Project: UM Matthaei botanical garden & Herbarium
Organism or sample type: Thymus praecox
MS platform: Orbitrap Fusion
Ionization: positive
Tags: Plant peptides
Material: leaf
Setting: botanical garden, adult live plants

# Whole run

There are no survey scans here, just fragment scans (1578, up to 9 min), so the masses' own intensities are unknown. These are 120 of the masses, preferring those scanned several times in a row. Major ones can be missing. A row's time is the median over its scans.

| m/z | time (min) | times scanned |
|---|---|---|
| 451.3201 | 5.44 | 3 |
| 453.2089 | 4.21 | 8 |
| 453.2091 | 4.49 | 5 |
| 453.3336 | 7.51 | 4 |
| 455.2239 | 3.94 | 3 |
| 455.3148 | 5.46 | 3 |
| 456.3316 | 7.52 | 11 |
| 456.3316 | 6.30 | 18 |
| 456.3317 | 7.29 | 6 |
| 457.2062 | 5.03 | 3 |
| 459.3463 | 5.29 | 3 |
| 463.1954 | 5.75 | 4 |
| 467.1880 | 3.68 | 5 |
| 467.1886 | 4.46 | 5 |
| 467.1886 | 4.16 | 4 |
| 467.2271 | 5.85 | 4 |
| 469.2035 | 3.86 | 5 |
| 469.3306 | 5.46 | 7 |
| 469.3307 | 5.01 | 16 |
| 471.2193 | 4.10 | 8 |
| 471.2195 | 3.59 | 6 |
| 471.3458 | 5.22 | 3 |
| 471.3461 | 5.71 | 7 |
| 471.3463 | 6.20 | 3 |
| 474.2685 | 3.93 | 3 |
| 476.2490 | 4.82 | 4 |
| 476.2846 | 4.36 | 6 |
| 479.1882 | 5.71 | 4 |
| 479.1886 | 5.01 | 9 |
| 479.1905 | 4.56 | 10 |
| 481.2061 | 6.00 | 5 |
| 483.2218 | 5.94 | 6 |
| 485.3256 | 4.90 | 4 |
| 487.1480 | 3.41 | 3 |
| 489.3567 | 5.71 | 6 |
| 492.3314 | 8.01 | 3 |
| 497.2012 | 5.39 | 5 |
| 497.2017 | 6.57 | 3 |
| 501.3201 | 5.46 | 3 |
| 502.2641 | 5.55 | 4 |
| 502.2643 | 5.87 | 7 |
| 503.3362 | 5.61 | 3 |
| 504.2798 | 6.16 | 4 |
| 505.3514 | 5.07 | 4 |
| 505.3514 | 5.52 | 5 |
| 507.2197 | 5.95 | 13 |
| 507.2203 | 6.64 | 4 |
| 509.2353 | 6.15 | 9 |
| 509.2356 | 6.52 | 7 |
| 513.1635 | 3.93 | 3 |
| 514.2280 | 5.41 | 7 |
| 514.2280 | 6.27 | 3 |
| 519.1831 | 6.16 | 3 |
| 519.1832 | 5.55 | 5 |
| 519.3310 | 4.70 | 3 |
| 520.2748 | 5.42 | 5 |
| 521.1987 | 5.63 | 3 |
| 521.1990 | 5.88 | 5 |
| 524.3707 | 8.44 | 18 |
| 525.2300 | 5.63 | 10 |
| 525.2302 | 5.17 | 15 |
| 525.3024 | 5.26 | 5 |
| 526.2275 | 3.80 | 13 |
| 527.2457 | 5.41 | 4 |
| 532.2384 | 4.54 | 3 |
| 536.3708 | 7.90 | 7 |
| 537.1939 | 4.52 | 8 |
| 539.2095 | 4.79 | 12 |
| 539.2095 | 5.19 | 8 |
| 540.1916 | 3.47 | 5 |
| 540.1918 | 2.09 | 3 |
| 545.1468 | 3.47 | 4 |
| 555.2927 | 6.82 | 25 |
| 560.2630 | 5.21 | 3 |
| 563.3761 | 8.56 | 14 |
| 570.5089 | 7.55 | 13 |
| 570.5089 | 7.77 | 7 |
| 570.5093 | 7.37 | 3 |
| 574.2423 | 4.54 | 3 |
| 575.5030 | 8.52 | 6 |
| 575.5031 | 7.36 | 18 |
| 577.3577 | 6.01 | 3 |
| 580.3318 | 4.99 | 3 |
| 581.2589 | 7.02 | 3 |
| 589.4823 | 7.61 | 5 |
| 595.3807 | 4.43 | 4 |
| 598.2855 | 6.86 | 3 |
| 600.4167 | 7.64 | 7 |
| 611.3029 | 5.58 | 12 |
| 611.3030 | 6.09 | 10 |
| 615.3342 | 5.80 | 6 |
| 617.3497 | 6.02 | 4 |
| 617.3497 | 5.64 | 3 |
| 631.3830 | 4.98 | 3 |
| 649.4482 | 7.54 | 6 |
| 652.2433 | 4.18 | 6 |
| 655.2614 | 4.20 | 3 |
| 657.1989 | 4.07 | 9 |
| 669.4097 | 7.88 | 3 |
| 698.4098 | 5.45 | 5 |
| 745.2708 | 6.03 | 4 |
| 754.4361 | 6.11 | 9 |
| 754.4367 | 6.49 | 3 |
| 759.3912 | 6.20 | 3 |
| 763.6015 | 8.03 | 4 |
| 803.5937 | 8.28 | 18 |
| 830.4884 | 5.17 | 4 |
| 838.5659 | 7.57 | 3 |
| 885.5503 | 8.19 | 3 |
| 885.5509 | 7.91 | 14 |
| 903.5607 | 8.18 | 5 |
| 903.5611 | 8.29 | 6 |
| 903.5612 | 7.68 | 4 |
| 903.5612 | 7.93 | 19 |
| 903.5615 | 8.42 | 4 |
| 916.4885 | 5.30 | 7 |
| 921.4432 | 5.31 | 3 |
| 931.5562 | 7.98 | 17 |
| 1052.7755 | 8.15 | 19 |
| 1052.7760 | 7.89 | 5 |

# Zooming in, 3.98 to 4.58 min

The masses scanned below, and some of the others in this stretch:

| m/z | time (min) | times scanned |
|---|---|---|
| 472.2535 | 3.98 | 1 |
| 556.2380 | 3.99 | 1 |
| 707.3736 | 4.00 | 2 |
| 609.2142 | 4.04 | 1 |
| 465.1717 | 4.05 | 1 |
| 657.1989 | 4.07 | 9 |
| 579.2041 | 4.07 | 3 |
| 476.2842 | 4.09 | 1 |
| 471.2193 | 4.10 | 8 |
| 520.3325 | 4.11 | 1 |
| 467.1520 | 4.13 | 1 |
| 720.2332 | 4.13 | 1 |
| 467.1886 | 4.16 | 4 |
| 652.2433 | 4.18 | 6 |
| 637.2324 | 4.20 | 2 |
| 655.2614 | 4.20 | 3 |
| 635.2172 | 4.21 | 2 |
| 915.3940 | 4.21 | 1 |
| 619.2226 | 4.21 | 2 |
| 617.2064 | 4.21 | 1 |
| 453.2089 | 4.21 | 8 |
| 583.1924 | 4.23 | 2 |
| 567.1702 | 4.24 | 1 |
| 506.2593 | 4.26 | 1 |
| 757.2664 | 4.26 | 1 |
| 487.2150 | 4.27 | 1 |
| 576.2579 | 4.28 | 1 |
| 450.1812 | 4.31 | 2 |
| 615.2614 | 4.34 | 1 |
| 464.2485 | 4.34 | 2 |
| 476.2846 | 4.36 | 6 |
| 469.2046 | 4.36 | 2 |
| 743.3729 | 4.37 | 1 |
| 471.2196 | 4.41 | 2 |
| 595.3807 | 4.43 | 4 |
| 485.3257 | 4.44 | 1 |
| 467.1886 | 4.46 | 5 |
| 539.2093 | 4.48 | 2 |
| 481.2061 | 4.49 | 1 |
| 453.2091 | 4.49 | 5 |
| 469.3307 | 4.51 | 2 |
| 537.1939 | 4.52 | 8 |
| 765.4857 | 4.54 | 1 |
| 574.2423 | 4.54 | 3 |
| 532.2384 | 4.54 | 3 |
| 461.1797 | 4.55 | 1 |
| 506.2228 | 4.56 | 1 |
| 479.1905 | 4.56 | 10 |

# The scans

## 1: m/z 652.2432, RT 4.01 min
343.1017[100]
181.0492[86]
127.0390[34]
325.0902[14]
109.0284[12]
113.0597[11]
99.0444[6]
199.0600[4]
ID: C27H42NO17+; most likely C27H38O17 as [M+NH4]+. No structure assigned. Class: Tannins.
Peaks: 99.0444 C5H7O2+ | 109.0284 C6H5O2+ | 113.0597 C6H9O2+ | 127.0390 C6H7O3+ | 181.0492 C9H9O4+ | 199.0600 C9H11O5+

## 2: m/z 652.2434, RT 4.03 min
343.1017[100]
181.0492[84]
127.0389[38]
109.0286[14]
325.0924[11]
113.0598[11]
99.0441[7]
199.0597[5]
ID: C27H42NO17+; most likely C27H38O17 as [M+NH4]+. No structure assigned.
Peaks: 99.0441 C5H7O2+ | 109.0286 C6H5O2+ | 113.0598 C6H9O2+ | 127.0389 C6H7O3+ | 181.0492 C9H9O4+ | 199.0597 C9H11O5+ | 325.0924 C15H17O8+

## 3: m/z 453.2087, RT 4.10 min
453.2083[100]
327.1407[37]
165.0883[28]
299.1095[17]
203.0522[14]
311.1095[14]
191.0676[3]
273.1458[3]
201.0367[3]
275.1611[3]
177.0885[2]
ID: C21H34NaO9+; most likely C21H34O9 as [M+Na]+. No structure assigned.

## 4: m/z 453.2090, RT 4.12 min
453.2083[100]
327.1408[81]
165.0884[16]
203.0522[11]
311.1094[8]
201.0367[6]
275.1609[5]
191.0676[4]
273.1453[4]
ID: C21H34NaO9+; most likely C21H34O9 as [M+Na]+. No structure assigned.

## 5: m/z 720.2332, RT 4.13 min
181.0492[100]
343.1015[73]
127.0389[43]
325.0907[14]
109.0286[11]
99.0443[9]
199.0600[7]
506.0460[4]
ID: The ion is C30H42NO19+.
Peaks: 99.0443 C5H7O2+ | 109.0286 C6H5O2+ | 127.0389 C6H7O3+ | 181.0492 C9H9O4+ | 199.0600 C9H11O5+ | 343.1015 C25H13NO+•

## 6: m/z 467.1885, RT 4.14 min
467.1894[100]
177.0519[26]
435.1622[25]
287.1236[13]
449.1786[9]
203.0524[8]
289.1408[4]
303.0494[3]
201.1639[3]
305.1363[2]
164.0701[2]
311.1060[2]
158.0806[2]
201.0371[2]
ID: C21H32NaO10+; most likely C21H32O10 as [M+Na]+. No structure assigned.
Peaks: 177.0519 C8H10NaO3+ | 201.0371 C6H10NaO6+ | 201.1639 C15H21+ | 203.0524 C6H12NaO6+ | 289.1408 C15H22NaO4+ | 305.1363 C15H22NaO5+ | 435.1622 C20H28NaO9+ (loss of CH4O) | 449.1786 C21H30NaO9+ (loss of H2O) | 467.1894 C21H32NaO10+ (precursor)

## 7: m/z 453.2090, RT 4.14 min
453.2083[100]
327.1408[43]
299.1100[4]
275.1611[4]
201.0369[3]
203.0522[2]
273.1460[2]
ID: C21H34NaO9+; most likely C21H34O9 as [M+Na]+. No structure assigned.

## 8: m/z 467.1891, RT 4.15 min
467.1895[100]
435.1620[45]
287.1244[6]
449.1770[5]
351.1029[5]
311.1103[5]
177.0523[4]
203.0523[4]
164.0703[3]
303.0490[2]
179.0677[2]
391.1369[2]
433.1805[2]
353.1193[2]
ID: C21H32NaO10+; most likely C21H32O10 as [M+Na]+. No structure assigned.
Peaks: 177.0523 C8H10NaO3+ | 179.0677 C8H12NaO3+ | 203.0523 C6H12NaO6+ | 311.1103 C13H20NaO7+ | 391.1369 C18H24NaO8+ (loss of C3H8O2) | 435.1620 C20H28NaO9+ (loss of CH4O) | 467.1895 C21H32NaO10+ (precursor)

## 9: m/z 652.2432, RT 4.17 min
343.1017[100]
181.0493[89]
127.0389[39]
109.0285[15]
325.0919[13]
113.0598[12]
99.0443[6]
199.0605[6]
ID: C27H42NO17+; most likely C27H38O17 as [M+NH4]+. No structure assigned.
Peaks: 99.0443 C5H7O2+ | 109.0285 C6H5O2+ | 113.0598 C6H9O2+ | 127.0389 C6H7O3+ | 181.0493 C9H9O4+ | 199.0605 C9H11O5+ | 325.0919 C15H17O8+

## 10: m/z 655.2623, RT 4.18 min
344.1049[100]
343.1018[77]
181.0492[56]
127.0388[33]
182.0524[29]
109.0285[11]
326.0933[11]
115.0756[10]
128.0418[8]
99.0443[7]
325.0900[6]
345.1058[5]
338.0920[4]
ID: Tentative composition C31H43O15+. Another ion of the same compound would help confirm this.
Peaks: 99.0443 C5H7O2+ | 109.0285 C6H5O2+ | 115.0756 C6H11O2+ | 127.0388 C6H7O3+ | 181.0492 C9H9O4+ | 326.0933 C22H14O3+• | 344.1049 C22H16O4+•

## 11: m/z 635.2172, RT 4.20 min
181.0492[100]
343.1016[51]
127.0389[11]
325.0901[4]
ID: Elutes with scan 1, and the two masses fit one molecule, C27H38O17, as [M+NH4]+ there and [M+H]+ here. The ion is then C27H39O17+.
Peaks: 127.0389 C6H7O3+ | 181.0492 C9H9O4+

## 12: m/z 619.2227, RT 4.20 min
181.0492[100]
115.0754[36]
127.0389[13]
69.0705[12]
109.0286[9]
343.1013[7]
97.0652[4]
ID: Low-mass fragments fit 115.0754 C6H11O2+, 109.0286 C6H5O2+, 69.0705 C5H9+.

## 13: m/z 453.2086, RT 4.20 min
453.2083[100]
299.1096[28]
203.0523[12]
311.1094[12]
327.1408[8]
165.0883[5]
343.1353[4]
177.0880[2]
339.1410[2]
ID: C21H34NaO9+; most likely C21H34O9 as [M+Na]+. No structure assigned.

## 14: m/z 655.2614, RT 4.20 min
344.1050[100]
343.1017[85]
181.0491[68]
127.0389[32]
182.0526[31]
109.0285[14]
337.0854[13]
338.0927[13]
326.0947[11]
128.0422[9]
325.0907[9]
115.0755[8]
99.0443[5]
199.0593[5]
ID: Tentative composition C31H43O15+. Another ion of the same compound would help confirm this.
Peaks: 99.0443 C5H7O2+ | 109.0285 C6H5O2+ | 115.0755 C6H11O2+ | 127.0389 C6H7O3+ | 181.0491 C9H9O4+ | 326.0947 C22H14O3+• | 344.1050 C22H16O4+•

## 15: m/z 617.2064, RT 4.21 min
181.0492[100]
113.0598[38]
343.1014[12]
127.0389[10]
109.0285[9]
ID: Low-mass fragments fit 113.0598 C6H9O2+, 109.0285 C6H5O2+.

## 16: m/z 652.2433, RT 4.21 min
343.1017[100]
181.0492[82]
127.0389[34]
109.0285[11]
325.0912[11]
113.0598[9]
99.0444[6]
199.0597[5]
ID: C27H42NO17+; most likely C27H38O17 as [M+NH4]+. No structure assigned.
Peaks: 99.0444 C5H7O2+ | 109.0285 C6H5O2+ | 113.0598 C6H9O2+ | 127.0389 C6H7O3+ | 181.0492 C9H9O4+ | 199.0597 C9H11O5+

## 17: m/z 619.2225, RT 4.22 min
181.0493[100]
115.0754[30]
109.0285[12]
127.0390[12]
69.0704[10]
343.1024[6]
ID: Tentative composition C27H39O16+. Another ion of the same compound would help confirm this.
Peaks: 69.0704 C5H9+ | 109.0285 C6H5O2+ | 115.0754 C6H11O2+ | 127.0390 C6H7O3+ | 181.0493 C9H9O4+ | 343.1024 C15H19O9+

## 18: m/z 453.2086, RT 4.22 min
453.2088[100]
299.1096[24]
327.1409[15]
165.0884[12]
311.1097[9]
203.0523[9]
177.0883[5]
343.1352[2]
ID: C21H34NaO9+; most likely C21H34O9 as [M+Na]+. No structure assigned.

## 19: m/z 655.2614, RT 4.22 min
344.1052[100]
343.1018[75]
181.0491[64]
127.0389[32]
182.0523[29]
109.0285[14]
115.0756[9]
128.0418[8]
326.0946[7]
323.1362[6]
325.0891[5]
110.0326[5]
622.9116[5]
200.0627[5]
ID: Tentative composition C31H43O15+. Another ion of the same compound would help confirm this.
Peaks: 109.0285 C6H5O2+ | 115.0756 C6H11O2+ | 127.0389 C6H7O3+ | 181.0491 C9H9O4+ | 344.1052 C22H16O4+•

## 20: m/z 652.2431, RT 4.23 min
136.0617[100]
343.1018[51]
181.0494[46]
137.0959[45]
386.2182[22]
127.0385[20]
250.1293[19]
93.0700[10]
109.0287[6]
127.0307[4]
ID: The ion is C27H42NO17+. Class: Tannins. This scan alone may not settle the call.
Peaks: 93.0700 C7H9+ | 109.0287 C6H5O2+ | 127.0385 C6H7O3+ | 137.0959 C9H13O+ | 181.0494 C9H9O4+ | 250.1293 C10H20NO6+ | 386.2182 C19H32NO7+

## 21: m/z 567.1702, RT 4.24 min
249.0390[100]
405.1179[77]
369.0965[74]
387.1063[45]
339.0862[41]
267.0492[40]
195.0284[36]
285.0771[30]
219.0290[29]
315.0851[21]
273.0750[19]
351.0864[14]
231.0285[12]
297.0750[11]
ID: C26H31O14+; most likely C26H30O14 as [M+H]+. No structure assigned.
Peaks: 195.0284 C9H7O5+ | 219.0290 C11H7O5+ | 231.0285 C12H7O5+ | 249.0390 C12H9O6+ | 285.0771 C16H13O5+ | 339.0862 C19H15O6+ | 369.0965 C20H17O7+ | 405.1179 C20H21O9+

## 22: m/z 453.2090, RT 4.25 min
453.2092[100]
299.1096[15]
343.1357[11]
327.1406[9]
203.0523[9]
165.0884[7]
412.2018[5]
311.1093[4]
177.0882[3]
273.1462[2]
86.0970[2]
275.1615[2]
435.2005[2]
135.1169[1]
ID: Precursor loses C6H12O6 to 273.1462. Low-mass fragments fit 135.1169 C10H15+, 86.0970 C5H12N+.

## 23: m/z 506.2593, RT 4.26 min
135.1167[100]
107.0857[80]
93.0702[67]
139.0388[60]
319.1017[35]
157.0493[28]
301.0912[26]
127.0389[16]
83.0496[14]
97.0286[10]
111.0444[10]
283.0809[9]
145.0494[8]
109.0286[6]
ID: Tentative composition C23H40NO11+.
Peaks: 83.0496 C5H7O+ | 93.0702 C7H9+ | 97.0286 C5H5O2+ | 107.0857 C8H11+ | 109.0286 C6H5O2+ | 111.0444 C6H7O2+ | 127.0389 C6H7O3+ | 135.1167 C10H15+ | 139.0388 C7H7O3+ | 145.0494 C6H9O4+ | 157.0493 C7H9O4+

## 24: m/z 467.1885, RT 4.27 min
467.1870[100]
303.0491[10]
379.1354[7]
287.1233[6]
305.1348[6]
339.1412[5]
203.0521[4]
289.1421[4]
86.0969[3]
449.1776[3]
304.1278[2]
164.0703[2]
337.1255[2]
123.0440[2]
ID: Low-mass fragments fit 123.0440 C7H7O2+, 86.0969 C5H12N+.

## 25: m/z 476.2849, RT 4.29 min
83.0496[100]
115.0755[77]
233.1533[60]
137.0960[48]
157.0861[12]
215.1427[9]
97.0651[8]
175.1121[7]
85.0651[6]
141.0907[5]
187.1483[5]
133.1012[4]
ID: Tentative composition C23H42NO9+.
Peaks: 83.0496 C5H7O+ | 85.0651 C5H9O+ | 97.0651 C6H9O+ | 115.0755 C6H11O2+ | 133.1012 C10H13+ | 137.0960 C9H13O+ | 141.0907 C8H13O2+ | 157.0861 C8H13O3+ | 175.1121 C12H15O+ | 187.1483 C14H19+ | 215.1427 C15H19O+ | 233.1533 C15H21O2+

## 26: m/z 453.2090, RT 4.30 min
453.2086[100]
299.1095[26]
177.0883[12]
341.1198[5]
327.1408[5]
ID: Tentative composition C21H34NaO9+.

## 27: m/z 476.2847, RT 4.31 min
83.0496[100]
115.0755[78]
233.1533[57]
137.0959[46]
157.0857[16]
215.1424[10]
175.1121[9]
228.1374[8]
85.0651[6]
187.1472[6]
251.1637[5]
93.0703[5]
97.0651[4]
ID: Tentative composition C23H42NO9+.
Peaks: 83.0496 C5H7O+ | 85.0651 C5H9O+ | 93.0703 C7H9+ | 97.0651 C6H9O+ | 115.0755 C6H11O2+ | 137.0959 C9H13O+ | 157.0857 C8H13O3+ | 175.1121 C12H15O+ | 233.1533 C15H21O2+

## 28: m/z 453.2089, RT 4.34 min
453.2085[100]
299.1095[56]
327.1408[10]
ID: C21H34NaO9+; most likely C21H34O9 as [M+Na]+. No structure assigned.

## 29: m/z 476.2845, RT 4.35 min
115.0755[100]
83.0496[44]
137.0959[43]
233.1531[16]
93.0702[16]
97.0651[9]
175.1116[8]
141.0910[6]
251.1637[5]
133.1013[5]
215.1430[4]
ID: Tentative composition C23H42NO9+.
Peaks: 83.0496 C5H7O+ | 93.0702 C7H9+ | 97.0651 C6H9O+ | 115.0755 C6H11O2+ | 133.1013 C10H13+ | 137.0959 C9H13O+ | 141.0910 C8H13O2+ | 175.1116 C12H15O+ | 215.1430 C15H19O+

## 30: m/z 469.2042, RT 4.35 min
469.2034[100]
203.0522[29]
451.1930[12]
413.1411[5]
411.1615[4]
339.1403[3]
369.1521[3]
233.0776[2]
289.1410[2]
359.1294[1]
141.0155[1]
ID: C21H34NaO10+; most likely C21H34O10 as [M+Na]+. No structure assigned.
Peaks: 141.0155 C4H6NaO4+ | 203.0522 C6H12NaO6+ | 289.1410 C15H22NaO4+ | 369.1521 C16H26NaO8+ | 469.2034 C21H34NaO10+ (precursor)

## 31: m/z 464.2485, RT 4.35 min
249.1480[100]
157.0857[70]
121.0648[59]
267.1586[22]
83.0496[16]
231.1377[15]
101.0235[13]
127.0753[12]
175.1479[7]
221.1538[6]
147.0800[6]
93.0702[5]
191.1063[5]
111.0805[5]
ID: Appears at about the same time as scan 30, and the two masses fit one molecule, C21H34O10, as [M+Na]+ there and [M+NH4]+ here. So this ion is probably C21H38NO10+.
Peaks: 83.0496 C5H7O+ | 93.0702 C7H9+ | 101.0235 C4H5O3+ | 111.0805 C7H11O+ | 121.0648 C8H9O+ | 127.0753 C7H11O2+ | 147.0800 C10H11O+ | 157.0857 C8H13O3+ | 175.1479 C13H19+ | 191.1063 C12H15O2+ | 221.1538 C14H21O2+ | 231.1377 C15H19O2+

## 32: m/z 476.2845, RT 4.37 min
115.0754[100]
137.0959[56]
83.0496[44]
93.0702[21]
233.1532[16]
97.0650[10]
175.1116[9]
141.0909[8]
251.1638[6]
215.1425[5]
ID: Tentative composition C23H42NO9+.
Peaks: 83.0496 C5H7O+ | 93.0702 C7H9+ | 97.0650 C6H9O+ | 115.0754 C6H11O2+ | 137.0959 C9H13O+ | 141.0909 C8H13O2+ | 175.1116 C12H15O+

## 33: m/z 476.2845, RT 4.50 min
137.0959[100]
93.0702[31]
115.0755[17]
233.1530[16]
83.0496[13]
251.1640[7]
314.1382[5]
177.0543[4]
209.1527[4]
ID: Tentative composition C23H42NO9+.
Peaks: 83.0496 C5H7O+ | 93.0702 C7H9+ | 115.0755 C6H11O2+ | 137.0959 C9H13O+ | 177.0543 C10H9O3+ | 251.1640 C15H23O3+

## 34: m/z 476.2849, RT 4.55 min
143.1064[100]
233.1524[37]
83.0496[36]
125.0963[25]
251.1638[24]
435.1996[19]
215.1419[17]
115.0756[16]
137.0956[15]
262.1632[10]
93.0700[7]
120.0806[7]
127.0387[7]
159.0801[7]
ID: C23H42NO9+; most likely C23H38O9 as [M+NH4]+. No structure assigned. This scan alone may not settle the call.
Peaks: 83.0496 C5H7O+ | 93.0700 C7H9+ | 115.0756 C6H11O2+ | 125.0963 C8H13O+ | 127.0387 C6H7O3+ | 137.0956 C9H13O+ | 143.1064 C8H15O2+ | 159.0801 C11H11O+ | 251.1638 C15H23O3+

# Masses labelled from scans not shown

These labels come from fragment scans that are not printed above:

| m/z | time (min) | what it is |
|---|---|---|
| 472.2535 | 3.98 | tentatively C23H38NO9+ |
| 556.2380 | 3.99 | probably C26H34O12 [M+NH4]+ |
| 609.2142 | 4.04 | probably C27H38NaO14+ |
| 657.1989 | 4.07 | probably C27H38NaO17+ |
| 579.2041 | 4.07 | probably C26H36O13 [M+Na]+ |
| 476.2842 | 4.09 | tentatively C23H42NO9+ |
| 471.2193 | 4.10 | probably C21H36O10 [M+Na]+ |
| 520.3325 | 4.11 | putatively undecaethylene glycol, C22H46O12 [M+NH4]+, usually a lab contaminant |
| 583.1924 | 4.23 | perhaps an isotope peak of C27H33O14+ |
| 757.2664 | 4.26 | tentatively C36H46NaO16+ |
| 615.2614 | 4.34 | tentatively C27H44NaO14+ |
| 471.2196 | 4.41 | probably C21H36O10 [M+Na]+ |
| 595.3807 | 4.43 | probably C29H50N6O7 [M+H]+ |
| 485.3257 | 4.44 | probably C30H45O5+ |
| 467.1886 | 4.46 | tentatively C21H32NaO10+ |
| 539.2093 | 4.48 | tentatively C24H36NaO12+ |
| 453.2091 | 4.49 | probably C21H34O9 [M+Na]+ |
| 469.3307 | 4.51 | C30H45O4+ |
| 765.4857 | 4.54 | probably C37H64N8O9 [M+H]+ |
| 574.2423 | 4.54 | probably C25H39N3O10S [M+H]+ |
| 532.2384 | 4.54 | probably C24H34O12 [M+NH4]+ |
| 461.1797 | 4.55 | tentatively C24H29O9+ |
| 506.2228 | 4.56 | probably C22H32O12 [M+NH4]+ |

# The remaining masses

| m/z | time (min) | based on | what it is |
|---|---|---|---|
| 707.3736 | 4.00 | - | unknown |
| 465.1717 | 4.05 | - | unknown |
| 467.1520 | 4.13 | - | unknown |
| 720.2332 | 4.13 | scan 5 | C30H42NO19+ |
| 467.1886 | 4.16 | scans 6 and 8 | probably C21H32O10 [M+Na]+ |
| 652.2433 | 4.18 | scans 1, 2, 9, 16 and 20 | probably C27H38O17 [M+NH4]+ |
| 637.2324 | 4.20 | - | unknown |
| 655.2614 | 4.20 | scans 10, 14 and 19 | tentatively C31H43O15+ |
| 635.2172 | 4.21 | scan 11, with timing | probably [M+H]+ of the molecule that gives 652.2433 (C27H38O17) |
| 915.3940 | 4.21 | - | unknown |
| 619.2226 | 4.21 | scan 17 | tentatively C27H39O16+ |
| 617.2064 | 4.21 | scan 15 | unknown |
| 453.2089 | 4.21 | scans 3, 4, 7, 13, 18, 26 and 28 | probably C21H34O9 [M+Na]+ |
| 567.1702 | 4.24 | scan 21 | probably C26H30O14 [M+H]+ |
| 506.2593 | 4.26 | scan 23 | tentatively C23H40NO11+ |
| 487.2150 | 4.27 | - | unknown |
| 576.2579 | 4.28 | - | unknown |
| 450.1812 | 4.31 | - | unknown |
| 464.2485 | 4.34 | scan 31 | probably C21H34O10 [M+NH4]+ |
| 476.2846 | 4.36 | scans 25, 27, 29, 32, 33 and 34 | probably C23H38O9 [M+NH4]+ |
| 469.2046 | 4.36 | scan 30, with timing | probably [M+Na]+ of the molecule that gives 464.2485 (C21H34O10) |
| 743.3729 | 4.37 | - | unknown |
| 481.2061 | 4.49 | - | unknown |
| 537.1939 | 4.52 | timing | probably [M+Na]+ of the molecule that gives 532.2384 (C24H34O12) |
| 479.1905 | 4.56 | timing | probably [M+H-2H2O]+ of the molecule that gives 532.2384 (C24H34O12) |

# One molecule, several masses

- At 4.18 min, 2 masses probably come from one molecule, C27H38O17: 652.2433 [M+NH4]+ and 635.2172 [M+H]+.
- At 4.34 min, 2 masses probably come from one molecule, C21H34O10: 464.2485 [M+NH4]+ and 469.2046 [M+Na]+.
- At 4.54 min, 3 masses probably come from one molecule, C24H34O12: 532.2384 [M+NH4]+, 537.1939 [M+Na]+ and 479.1905 [M+H-2H2O]+.